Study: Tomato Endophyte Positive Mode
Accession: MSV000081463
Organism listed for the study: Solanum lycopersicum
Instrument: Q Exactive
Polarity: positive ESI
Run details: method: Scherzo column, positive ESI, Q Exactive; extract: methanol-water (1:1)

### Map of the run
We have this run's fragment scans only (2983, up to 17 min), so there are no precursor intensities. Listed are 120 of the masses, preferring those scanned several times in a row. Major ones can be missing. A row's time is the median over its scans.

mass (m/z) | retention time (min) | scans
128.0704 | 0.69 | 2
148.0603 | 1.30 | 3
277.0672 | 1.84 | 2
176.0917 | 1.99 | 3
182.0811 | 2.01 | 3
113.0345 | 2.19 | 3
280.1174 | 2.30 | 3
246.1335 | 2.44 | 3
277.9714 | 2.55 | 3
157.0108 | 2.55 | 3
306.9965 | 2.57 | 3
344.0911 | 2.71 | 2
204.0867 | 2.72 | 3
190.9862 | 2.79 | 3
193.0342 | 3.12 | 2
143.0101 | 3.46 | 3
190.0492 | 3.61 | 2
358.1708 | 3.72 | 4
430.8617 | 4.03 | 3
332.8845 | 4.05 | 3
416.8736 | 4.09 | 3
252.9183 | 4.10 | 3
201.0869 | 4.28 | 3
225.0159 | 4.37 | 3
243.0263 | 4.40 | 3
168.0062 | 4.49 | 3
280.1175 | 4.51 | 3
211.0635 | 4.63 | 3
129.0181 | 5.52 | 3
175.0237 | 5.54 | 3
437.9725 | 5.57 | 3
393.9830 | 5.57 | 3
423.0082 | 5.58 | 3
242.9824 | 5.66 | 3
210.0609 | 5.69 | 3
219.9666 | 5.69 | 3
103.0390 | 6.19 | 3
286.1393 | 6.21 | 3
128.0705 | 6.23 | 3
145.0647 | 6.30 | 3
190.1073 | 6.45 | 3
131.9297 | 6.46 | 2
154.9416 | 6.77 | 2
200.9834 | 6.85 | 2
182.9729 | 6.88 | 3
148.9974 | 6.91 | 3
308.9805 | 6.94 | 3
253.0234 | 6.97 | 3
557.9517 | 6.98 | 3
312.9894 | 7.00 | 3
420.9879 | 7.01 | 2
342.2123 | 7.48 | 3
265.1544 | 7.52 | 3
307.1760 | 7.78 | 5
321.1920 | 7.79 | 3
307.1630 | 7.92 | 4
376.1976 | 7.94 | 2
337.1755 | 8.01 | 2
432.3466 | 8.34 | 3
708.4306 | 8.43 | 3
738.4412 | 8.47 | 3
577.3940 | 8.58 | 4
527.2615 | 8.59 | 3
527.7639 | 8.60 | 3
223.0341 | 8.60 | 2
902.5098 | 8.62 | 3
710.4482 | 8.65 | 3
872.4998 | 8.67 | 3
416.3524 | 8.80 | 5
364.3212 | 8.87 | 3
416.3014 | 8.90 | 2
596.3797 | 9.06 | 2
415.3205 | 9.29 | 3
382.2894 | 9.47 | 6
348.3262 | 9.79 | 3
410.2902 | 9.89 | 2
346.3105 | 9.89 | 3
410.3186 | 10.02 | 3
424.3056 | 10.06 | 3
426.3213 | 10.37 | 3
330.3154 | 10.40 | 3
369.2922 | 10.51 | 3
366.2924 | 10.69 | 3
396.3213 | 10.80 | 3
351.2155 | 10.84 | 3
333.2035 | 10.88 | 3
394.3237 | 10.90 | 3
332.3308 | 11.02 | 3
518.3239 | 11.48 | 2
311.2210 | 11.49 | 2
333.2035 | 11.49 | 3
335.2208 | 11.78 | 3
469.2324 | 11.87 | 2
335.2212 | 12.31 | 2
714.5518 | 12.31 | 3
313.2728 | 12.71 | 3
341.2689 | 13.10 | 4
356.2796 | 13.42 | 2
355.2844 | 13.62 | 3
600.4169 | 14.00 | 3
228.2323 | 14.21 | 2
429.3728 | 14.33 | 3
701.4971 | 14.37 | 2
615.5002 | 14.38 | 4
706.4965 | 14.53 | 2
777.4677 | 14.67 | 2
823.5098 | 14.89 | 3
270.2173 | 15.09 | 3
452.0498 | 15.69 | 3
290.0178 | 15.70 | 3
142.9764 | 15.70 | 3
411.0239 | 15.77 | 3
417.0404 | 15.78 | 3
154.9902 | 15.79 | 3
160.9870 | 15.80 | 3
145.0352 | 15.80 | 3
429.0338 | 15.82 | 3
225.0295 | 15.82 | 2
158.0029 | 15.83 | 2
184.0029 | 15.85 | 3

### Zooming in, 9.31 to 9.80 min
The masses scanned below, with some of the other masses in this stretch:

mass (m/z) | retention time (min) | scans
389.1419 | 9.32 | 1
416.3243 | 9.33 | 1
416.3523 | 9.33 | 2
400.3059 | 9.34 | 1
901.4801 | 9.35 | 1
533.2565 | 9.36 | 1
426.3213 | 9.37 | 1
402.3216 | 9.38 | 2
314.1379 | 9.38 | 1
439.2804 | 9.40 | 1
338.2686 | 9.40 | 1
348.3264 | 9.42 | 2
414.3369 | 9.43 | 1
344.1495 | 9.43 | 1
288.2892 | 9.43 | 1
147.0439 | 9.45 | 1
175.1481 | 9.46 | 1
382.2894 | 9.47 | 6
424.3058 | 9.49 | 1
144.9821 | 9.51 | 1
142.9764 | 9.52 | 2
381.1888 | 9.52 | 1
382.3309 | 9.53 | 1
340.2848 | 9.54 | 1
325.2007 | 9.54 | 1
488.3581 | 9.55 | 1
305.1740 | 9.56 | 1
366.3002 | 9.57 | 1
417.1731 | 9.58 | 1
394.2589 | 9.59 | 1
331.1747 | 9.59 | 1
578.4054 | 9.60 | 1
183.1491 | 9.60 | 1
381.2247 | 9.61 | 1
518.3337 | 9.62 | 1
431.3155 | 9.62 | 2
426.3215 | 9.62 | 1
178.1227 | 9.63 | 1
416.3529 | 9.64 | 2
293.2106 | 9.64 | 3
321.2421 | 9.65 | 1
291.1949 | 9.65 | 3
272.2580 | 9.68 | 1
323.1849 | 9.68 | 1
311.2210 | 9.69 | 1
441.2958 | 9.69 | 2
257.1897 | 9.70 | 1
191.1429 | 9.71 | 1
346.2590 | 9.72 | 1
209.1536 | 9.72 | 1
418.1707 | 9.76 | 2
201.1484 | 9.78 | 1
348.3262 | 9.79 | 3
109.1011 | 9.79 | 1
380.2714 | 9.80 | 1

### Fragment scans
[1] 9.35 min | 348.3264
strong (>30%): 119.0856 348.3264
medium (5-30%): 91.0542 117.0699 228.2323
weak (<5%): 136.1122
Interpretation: Composition C23H42NO+; not identified further. Likely class: Benzene and substituted derivatives.
Fragment ions: 91.0542: C7H7+; 117.0699: C9H9+; 119.0856: C9H11+; 228.2323: C14H30NO+; 348.3264: precursor

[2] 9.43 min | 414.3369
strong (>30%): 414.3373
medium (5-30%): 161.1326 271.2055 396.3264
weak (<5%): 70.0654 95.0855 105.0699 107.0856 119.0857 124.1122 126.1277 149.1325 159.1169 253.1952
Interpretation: Likely formula C27H43NO2 ([M+H]+, ion C27H44NO2+). Likely class: Steroids and steroid derivatives.
Fragment ions: 70.0654: C4H8N+; 95.0855: C7H11+; 105.0699: C8H9+; 107.0856: C8H11+; 119.0857: C9H11+; 124.1122: C8H14N+; 126.1277: C8H16N+; 149.1325: C11H17+; 159.1169: C12H15+; 161.1326: C12H17+; 253.1952: C19H25+; 271.2055: C19H27O+; 396.3264: C27H42NO+ (loss of H2O); 414.3373: precursor

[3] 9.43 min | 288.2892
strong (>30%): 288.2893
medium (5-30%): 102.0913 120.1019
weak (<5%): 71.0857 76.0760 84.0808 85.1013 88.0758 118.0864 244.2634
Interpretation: Likely formula C17H38NO2 ([M]+, ion C17H38NO2+). Likely class: Organonitrogen compounds.
Candidates for C17H38NO2 [M]+, with the chance of each: dodecyl-bis(2-hydroxyethyl)-methylazanium, CCCCCCCCCCCC[N+](C)(CCO)CCO, p=24%; 2,3-dihydroxypropyl-dodecyl-dimethylazanium, CCCCCCCCCCCC[N+](C)(C)CC(O)CO, p=16%; not listed, p=60%
Fragment ions: 71.0857: C5H11+; 76.0760: C3H10NO+; 85.1013: C6H13+; 88.0758: C4H10NO+; 102.0913: C5H12NO+; 118.0864: C5H12NO2+; 120.1019: C5H14NO2+; 244.2634: C15H34NO+ (loss of C2H4O); 288.2893: precursor

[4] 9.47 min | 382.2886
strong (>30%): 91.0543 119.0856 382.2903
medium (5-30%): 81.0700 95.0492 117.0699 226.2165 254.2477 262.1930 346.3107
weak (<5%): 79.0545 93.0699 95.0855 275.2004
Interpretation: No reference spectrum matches. Formula: undetermined. Small ions: 119.0856 C9H11+, 117.0699 C9H9+, 95.0492 C6H7O+, 91.0543 C7H7+, 81.0700 C6H9+. Possible markers: 91.0543 (benzyl or tropylium).

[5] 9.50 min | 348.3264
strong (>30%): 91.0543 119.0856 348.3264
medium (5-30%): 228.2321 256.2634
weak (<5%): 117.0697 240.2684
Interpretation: Composition C23H42NO+; not identified further. Likely class: Benzene and substituted derivatives.
Fragment ions: 91.0543: C7H7+; 119.0856: C9H11+; 228.2321: C14H30NO+; 256.2634: C16H34NO+ (loss of C7H8); 348.3264: precursor

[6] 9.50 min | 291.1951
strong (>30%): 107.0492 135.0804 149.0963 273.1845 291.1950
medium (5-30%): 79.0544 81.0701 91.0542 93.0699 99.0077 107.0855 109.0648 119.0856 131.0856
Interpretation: Composition C18H27O3+; not identified further.
Fragment ions: 79.0544: C6H7+; 81.0701: C6H9+; 91.0542: C7H7+; 93.0699: C7H9+; 99.0077: C4H3O3+; 107.0492: C7H7O+; 107.0855: C8H11+; 109.0648: C7H9O+; 119.0856: C9H11+; 131.0856: C10H11+; 135.0804: C9H11O+; 149.0963: C10H13O+; 273.1845: C18H25O2+ (loss of H2O); 291.1950: precursor

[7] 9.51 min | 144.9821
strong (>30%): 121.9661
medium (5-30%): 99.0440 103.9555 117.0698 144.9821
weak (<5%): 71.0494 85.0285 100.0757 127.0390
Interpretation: Likely inorganic or metal-containing ion. A better scan would help confirm this.

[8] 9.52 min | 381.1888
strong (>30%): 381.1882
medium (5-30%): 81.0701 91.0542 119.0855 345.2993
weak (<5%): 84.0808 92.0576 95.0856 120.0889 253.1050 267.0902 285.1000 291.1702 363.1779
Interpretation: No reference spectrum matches. Formula: undetermined. Mass differences fit H2O to 363.1779. Small ions: 119.0855 C9H11+, 95.0856 C7H11+, 91.0542 C7H7+, 84.0808 C5H10N+, 81.0701 C6H9+. Possible markers: 91.0542 (benzyl or tropylium), 84.0808 (lysine or pipecolate immonium).

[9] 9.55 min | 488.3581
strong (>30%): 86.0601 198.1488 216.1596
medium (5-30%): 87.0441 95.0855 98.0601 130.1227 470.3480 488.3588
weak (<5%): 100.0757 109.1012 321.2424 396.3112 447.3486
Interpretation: Ion formula probably C26H50NO7+.
Fragment ions: 86.0601: C4H8NO+; 87.0441: C4H7O2+; 95.0855: C7H11+; 98.0601: C5H8NO+; 130.1227: C7H16NO+; 198.1488: C11H20NO2+; 216.1596: C11H22NO3+; 470.3480: C26H48NO6+ (loss of H2O); 488.3588: precursor

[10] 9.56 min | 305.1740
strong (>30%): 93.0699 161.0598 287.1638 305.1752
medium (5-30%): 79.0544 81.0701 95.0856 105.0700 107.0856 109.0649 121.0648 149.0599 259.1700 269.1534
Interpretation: Level 3: related to the [M+H-H2O]+ ion of 12,15-dihydroxy-7-methyl-8-oxabicyclo[11.3.0]hexadeca-2,10-dien-9-one, CC1CCCC=CC2CC(O)CC2C(O)C=CC(=O)O1, with +C2H2O (+42.0106 Da). Ion formula C18H25O4+. Treat the relationship as a lead only.
Fragment ions: 79.0544: C6H7+; 81.0701: C6H9+; 93.0699: C7H9+; 95.0856: C7H11+; 105.0700: C8H9+; 107.0856: C8H11+; 109.0649: C7H9O+; 121.0648: C8H9O+; 149.0599: C9H9O2+; 259.1700: C17H23O2+ (loss of CH2O2); 269.1534: C18H21O2+ (loss of 2 H2O); 287.1638: C18H23O3+ (loss of H2O); 305.1752: precursor

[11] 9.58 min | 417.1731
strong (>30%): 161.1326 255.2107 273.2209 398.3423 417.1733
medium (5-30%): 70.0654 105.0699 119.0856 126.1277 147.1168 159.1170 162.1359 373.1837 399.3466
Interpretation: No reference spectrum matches. Formula: undetermined. Mass differences fit CO2 to 373.1837. Small ions: 161.1326 C12H17+, 159.1170 C12H15+, 147.1168 C11H15+, 126.1277 C8H16N+, 119.0856 C9H11+, 105.0699 C8H9+, 70.0654 C4H8N+. Possible markers: 70.0654 (proline immonium).

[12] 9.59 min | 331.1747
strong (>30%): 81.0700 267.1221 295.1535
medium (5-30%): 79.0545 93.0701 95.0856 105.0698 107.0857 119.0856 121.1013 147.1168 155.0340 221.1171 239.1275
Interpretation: Likely formula C16H26O7 ([M+H]+, ion C16H27O7+).
Fragment ions: 79.0545: C6H7+; 81.0700: C6H9+; 93.0701: C7H9+; 95.0856: C7H11+; 105.0698: C8H9+; 107.0857: C8H11+; 119.0856: C9H11+; 121.1013: C9H13+; 147.1168: C11H15+; 155.0340: C7H7O4+; 221.1171: C13H17O3+; 239.1275: C13H19O4+ (loss of C3H8O3); 267.1221: C14H19O5+; 295.1535: C16H23O5+ (loss of 2 H2O)

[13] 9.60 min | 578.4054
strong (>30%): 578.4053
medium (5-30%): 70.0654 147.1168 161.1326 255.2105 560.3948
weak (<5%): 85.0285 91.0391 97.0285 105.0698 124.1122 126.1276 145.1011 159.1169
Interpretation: Composition C33H56NO7+; not identified further. Likely class: Steroids and steroid derivatives.
Fragment ions: 70.0654: C4H8N+; 85.0285: C4H5O2+; 91.0391: C3H7O3+; 97.0285: C5H5O2+; 105.0698: C8H9+; 124.1122: C8H14N+; 126.1276: C8H16N+; 145.1011: C11H13+; 147.1168: C11H15+; 159.1169: C12H15+; 161.1326: C12H17+; 255.2105: C19H27+; 560.3948: C33H54NO6+ (loss of H2O); 578.4053: precursor

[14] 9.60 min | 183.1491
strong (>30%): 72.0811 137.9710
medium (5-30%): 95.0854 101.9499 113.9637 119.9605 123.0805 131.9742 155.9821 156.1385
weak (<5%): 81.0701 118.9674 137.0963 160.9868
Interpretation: Likely formula C10H18N2O ([M+H]+, ion C10H19N2O+).
Fragment ions: 72.0811: C4H10N+; 95.0854: C7H11+ (loss of C3H8N2O); 123.0805: C8H11O+ (loss of C2H8N2); 156.1385: C9H18NO+ (loss of HCN)

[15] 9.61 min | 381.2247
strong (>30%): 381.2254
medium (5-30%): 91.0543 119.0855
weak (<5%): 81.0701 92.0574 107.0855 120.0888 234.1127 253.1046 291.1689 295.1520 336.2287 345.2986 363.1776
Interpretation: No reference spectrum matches. Formula: undetermined. Small ions: 119.0855 C9H11+, 107.0855 C8H11+, 91.0543 C7H7+, 81.0701 C6H9+. Possible markers: 91.0543 (benzyl or tropylium).

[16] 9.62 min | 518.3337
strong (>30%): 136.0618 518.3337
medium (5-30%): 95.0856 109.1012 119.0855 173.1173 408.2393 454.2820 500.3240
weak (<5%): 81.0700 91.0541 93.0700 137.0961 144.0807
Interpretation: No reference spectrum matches. Tentative formulas, best first: C27H44N5O5+, score 0.62. The first would be C27H43N5O5 as [M+H]+. Assuming C27H44N5O5+: assigned product ions: 500.3240 C27H42N5O4+, 454.2820 C25H36N5O3+, 173.1173 C9H17O3+, 144.0807 C10H10N+, 136.0618 C5H6N5+, 119.0855 C9H11+, 109.1012 C8H13+, 95.0856 C7H11+, 81.0700 C6H9+.

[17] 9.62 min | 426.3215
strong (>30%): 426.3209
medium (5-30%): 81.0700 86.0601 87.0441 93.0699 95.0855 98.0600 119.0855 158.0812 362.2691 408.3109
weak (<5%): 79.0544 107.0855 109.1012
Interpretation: Composition C24H44NO5+; not identified further.
Fragment ions: 79.0544: C6H7+; 81.0700: C6H9+; 86.0601: C4H8NO+; 87.0441: C4H7O2+; 93.0699: C7H9+; 95.0855: C7H11+; 98.0600: C5H8NO+; 107.0855: C8H11+; 109.1012: C8H13+; 119.0855: C9H11+; 158.0812: C7H12NO3+; 362.2691: C22H36NO3+; 408.3109: C24H42NO4+ (loss of H2O); 426.3209: precursor

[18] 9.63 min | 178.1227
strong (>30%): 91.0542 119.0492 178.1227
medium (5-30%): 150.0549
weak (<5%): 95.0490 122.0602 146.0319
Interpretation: Composition C11H16NO+; not identified further.
Candidates for C11H16NO [M]+, with the chance of each: [(E)-2-(4-hydroxyphenyl)ethenyl]-trimethylazanium, C[N+](C)(C)C=Cc1ccc(O)cc1, p=12%; trimethyl(phenacyl)azanium, C[N+](C)(C)CC(=O)c1ccccc1, p=10%; trimethyl-(4-methylbenzoyl)azanium, Cc1ccc(C(=O)[N+](C)(C)C)cc1, p=6%; (2-formylphenyl)methyl-trimethylazanium, C[N+](C)(C)Cc1ccccc1C=O, p=5%; not listed, p=67%
Fragment ions: 91.0542: C7H7+ (loss of C4H9NO); 119.0492: C8H7O+ (loss of C3H9N); 178.1227: precursor

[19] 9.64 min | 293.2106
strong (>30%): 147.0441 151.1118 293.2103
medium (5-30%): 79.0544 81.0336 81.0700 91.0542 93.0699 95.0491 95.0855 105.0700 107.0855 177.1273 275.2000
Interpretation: Composition C18H29O3+; not identified further.
Fragment ions: 79.0544: C6H7+; 81.0336: C5H5O+; 81.0700: C6H9+; 91.0542: C7H7+; 93.0699: C7H9+; 95.0491: C6H7O+; 95.0855: C7H11+; 105.0700: C8H9+; 107.0855: C8H11+; 147.0441: C9H7O2+; 151.1118: C10H15O+; 177.1273: C12H17O+; 275.2000: C18H27O2+ (loss of H2O); 293.2103: precursor

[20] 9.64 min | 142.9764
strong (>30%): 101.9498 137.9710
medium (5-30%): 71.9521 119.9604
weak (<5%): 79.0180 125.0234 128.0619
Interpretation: Likely inorganic or metal-containing ion.

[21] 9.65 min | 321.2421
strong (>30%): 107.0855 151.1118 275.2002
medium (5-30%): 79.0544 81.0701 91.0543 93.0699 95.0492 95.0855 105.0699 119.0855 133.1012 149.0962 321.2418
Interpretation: Level 3: related to FA 18:3;O, with +C2H2 (+26.0157 Da). Likely C20H32O3, observed as [M+H]+. Probably C2H2 more (two carbons and a double bond); the site is not known. The scaffold is a hypothesis.
Fragment ions: 79.0544: C6H7+; 81.0701: C6H9+; 91.0543: C7H7+; 93.0699: C7H9+; 95.0492: C6H7O+; 95.0855: C7H11+; 105.0699: C8H9+; 107.0855: C8H11+; 119.0855: C9H11+; 133.1012: C10H13+; 149.0962: C10H13O+; 151.1118: C10H15O+; 321.2418: precursor

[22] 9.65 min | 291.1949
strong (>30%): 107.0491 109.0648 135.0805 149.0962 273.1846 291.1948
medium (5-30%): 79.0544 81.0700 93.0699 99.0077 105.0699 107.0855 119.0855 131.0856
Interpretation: Composition C18H27O3+; not identified further.
Fragment ions: 79.0544: C6H7+; 81.0700: C6H9+; 93.0699: C7H9+; 99.0077: C4H3O3+; 105.0699: C8H9+; 107.0491: C7H7O+; 107.0855: C8H11+; 109.0648: C7H9O+; 119.0855: C9H11+; 131.0856: C10H11+; 135.0805: C9H11O+; 149.0962: C10H13O+; 273.1846: C18H25O2+ (loss of H2O); 291.1948: precursor

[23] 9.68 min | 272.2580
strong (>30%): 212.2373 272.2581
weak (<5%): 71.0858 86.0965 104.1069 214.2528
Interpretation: Likely formula C16H33NO2 ([M+H]+, ion C16H34NO2+).
Fragment ions: 86.0965: C5H12N+; 212.2373: C14H30N+ (loss of C2H4O2); 272.2581: precursor

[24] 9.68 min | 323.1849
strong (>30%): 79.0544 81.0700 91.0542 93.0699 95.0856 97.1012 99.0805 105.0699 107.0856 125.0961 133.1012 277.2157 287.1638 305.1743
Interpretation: Composition C18H27O5+; not identified further.
Fragment ions: 79.0544: C6H7+; 81.0700: C6H9+; 91.0542: C7H7+; 93.0699: C7H9+; 95.0856: C7H11+; 97.1012: C7H13+; 99.0805: C6H11O+; 105.0699: C8H9+; 107.0856: C8H11+; 125.0961: C8H13O+; 133.1012: C10H13+; 287.1638: C18H23O3+ (loss of 2 H2O); 305.1743: C18H25O4+ (loss of H2O)

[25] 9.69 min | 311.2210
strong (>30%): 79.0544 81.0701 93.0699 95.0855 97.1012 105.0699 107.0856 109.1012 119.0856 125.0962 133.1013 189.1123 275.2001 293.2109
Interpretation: Composition C18H31O4+; not identified further. Likely class: Fatty Acyls.
Fragment ions: 79.0544: C6H7+; 81.0701: C6H9+; 93.0699: C7H9+; 95.0855: C7H11+; 97.1012: C7H13+; 105.0699: C8H9+; 107.0856: C8H11+; 109.1012: C8H13+; 119.0856: C9H11+; 125.0962: C8H13O+; 133.1013: C10H13+; 189.1123: C9H17O4+; 275.2001: C18H27O2+ (loss of 2 H2O); 293.2109: C18H29O3+ (loss of H2O)

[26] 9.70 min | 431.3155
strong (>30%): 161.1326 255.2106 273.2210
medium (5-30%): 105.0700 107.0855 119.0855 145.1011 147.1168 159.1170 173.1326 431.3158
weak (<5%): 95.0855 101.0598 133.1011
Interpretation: Composition C27H43O4+; not identified further. Likely class: Steroids and steroid derivatives.
Fragment ions: 95.0855: C7H11+; 101.0598: C5H9O2+; 105.0700: C8H9+; 107.0855: C8H11+; 119.0855: C9H11+; 133.1011: C10H13+; 145.1011: C11H13+; 147.1168: C11H15+; 159.1170: C12H15+; 161.1326: C12H17+; 173.1326: C13H17+; 255.2106: C19H27+; 273.2210: C19H29O+; 431.3158: precursor

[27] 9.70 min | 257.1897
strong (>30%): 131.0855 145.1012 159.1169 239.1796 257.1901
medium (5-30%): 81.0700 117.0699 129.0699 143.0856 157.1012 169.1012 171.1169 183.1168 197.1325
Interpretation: Composition C18H25O+; not identified further.
Fragment ions: 81.0700: C6H9+; 117.0699: C9H9+; 129.0699: C10H9+; 131.0855: C10H11+; 143.0856: C11H11+; 145.1012: C11H13+; 157.1012: C12H13+; 159.1169: C12H15+ (loss of C6H10O); 169.1012: C13H13+ (loss of C5H12O); 171.1169: C13H15+ (loss of C5H10O); 183.1168: C14H15+ (loss of C4H10O); 197.1325: C15H17+ (loss of C3H8O); 239.1796: C18H23+ (loss of H2O); 257.1901: precursor

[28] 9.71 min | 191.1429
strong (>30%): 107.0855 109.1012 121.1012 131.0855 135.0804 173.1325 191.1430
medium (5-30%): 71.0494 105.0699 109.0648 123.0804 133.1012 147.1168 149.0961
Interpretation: Composition C13H19O+; not identified further.
Fragment ions: 71.0494: C4H7O+; 105.0699: C8H9+ (loss of C5H10O); 107.0855: C8H11+ (loss of C5H8O); 109.0648: C7H9O+ (loss of C6H10); 109.1012: C8H13+ (loss of C5H6O); 121.1012: C9H13+ (loss of C4H6O); 123.0804: C8H11O+ (loss of C5H8); 131.0855: C10H11+ (loss of C3H8O); 133.1012: C10H13+ (loss of C3H6O); 135.0804: C9H11O+ (loss of C4H8); 147.1168: C11H15+ (loss of C2H4O); 149.0961: C10H13O+ (loss of C3H6); 173.1325: C13H17+ (loss of H2O); 191.1430: precursor

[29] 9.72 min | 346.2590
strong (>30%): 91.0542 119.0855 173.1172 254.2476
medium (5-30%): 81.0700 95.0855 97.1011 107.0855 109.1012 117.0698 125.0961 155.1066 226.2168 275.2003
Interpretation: Composition C18H36NO5+; not identified further. Likely class: Fatty Acyls.
Fragment ions: 81.0700: C6H9+; 91.0542: C7H7+; 95.0855: C7H11+; 97.1011: C7H13+; 107.0855: C8H11+; 109.1012: C8H13+; 117.0698: C9H9+; 119.0855: C9H11+; 125.0961: C8H13O+; 155.1066: C9H15O2+; 173.1172: C9H17O3+; 226.2168: C14H28NO+; 254.2476: C16H32NO+ (loss of C2H4O4); 275.2003: C18H27O2+

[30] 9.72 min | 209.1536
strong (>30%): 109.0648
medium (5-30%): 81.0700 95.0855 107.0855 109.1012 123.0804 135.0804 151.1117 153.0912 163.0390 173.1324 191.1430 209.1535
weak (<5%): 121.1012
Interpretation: Composition C13H21O2+; not identified further. Possibly formed in the source.
Fragment ions: 81.0700: C6H9+; 95.0855: C7H11+; 107.0855: C8H11+; 109.0648: C7H9O+; 109.1012: C8H13+; 121.1012: C9H13+ (loss of C4H8O2); 123.0804: C8H11O+ (loss of C5H10O); 135.0804: C9H11O+ (loss of C4H10O); 151.1117: C10H15O+ (loss of C3H6O); 153.0912: C9H13O2+ (loss of C4H8); 173.1324: C13H17+ (loss of 2 H2O); 191.1430: C13H19O+ (loss of H2O); 209.1535: precursor

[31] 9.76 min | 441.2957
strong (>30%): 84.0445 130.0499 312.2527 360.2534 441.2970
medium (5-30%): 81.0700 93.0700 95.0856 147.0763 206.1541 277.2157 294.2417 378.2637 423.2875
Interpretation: Composition C23H41N2O6+; not identified further. Likely class: Carboxylic acids and derivatives.
Fragment ions: 81.0700: C6H9+; 84.0445: C4H6NO+; 93.0700: C7H9+; 95.0856: C7H11+; 130.0499: C5H8NO3+; 147.0763: C5H11N2O3+; 206.1541: C13H20NO+; 277.2157: C18H29O2+; 294.2417: C18H32NO2+; 312.2527: C18H34NO3+; 360.2534: C22H34NO3+; 378.2637: C22H36NO4+ (loss of CH5NO2); 441.2970: precursor

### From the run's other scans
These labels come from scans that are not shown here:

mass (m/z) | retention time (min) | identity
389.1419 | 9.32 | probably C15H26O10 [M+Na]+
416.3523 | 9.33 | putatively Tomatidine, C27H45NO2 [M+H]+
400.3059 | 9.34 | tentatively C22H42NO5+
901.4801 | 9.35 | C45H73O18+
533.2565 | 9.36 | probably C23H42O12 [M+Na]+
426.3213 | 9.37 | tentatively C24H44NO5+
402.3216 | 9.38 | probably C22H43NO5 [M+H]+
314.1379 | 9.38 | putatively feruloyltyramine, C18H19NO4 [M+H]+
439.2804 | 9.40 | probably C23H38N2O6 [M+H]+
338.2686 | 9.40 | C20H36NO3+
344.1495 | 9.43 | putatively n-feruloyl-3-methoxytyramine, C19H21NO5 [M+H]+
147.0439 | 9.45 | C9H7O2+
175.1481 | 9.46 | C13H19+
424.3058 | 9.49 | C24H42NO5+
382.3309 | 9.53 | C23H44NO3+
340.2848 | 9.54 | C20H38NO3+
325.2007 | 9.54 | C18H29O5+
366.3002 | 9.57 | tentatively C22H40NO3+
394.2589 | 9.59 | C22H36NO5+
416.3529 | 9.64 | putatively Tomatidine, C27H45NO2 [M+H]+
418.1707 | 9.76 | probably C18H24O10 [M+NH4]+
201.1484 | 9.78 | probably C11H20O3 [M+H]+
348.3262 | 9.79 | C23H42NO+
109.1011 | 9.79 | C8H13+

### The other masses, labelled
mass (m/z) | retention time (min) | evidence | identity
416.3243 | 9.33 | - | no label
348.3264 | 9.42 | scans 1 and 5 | C23H42NO+
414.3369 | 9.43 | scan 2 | probably C27H43NO2 [M+H]+
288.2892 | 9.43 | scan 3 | probably C17H38NO2 [M]+
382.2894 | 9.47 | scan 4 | no label
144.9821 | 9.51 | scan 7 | probably an inorganic or metal-containing ion
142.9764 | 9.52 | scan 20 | probably an inorganic or metal-containing ion
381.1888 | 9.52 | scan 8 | no label
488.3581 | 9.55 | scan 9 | tentatively C26H50NO7+
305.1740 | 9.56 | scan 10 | C18H25O4+
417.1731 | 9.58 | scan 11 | no label
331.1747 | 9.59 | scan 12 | probably C16H26O7 [M+H]+
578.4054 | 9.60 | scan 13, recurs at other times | C33H56NO7+ (perhaps background, or a peak's tail)
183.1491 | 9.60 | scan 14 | probably C10H18N2O [M+H]+
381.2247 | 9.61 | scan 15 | no label
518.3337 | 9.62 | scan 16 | no label
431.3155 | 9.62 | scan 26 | C27H43O4+
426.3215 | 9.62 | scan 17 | C24H44NO5+
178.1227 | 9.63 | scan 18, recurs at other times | C11H16NO+ (perhaps background, or a peak's tail)
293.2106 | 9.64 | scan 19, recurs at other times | C18H29O3+ (perhaps background, or a peak's tail)
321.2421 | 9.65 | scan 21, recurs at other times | probably C20H32O3 [M+H]+ (perhaps background, or a peak's tail)
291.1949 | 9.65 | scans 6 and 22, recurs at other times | C18H27O3+ (perhaps background, or a peak's tail)
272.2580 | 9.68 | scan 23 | probably C16H33NO2 [M+H]+
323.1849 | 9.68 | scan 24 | C18H27O5+
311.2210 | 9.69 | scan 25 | C18H31O4+
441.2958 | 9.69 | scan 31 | C23H41N2O6+
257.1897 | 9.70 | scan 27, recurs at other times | C18H25O+ (perhaps background, or a peak's tail)
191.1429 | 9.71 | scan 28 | C13H19O+
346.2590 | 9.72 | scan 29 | C18H36NO5+
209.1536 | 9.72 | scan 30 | C13H21O2+
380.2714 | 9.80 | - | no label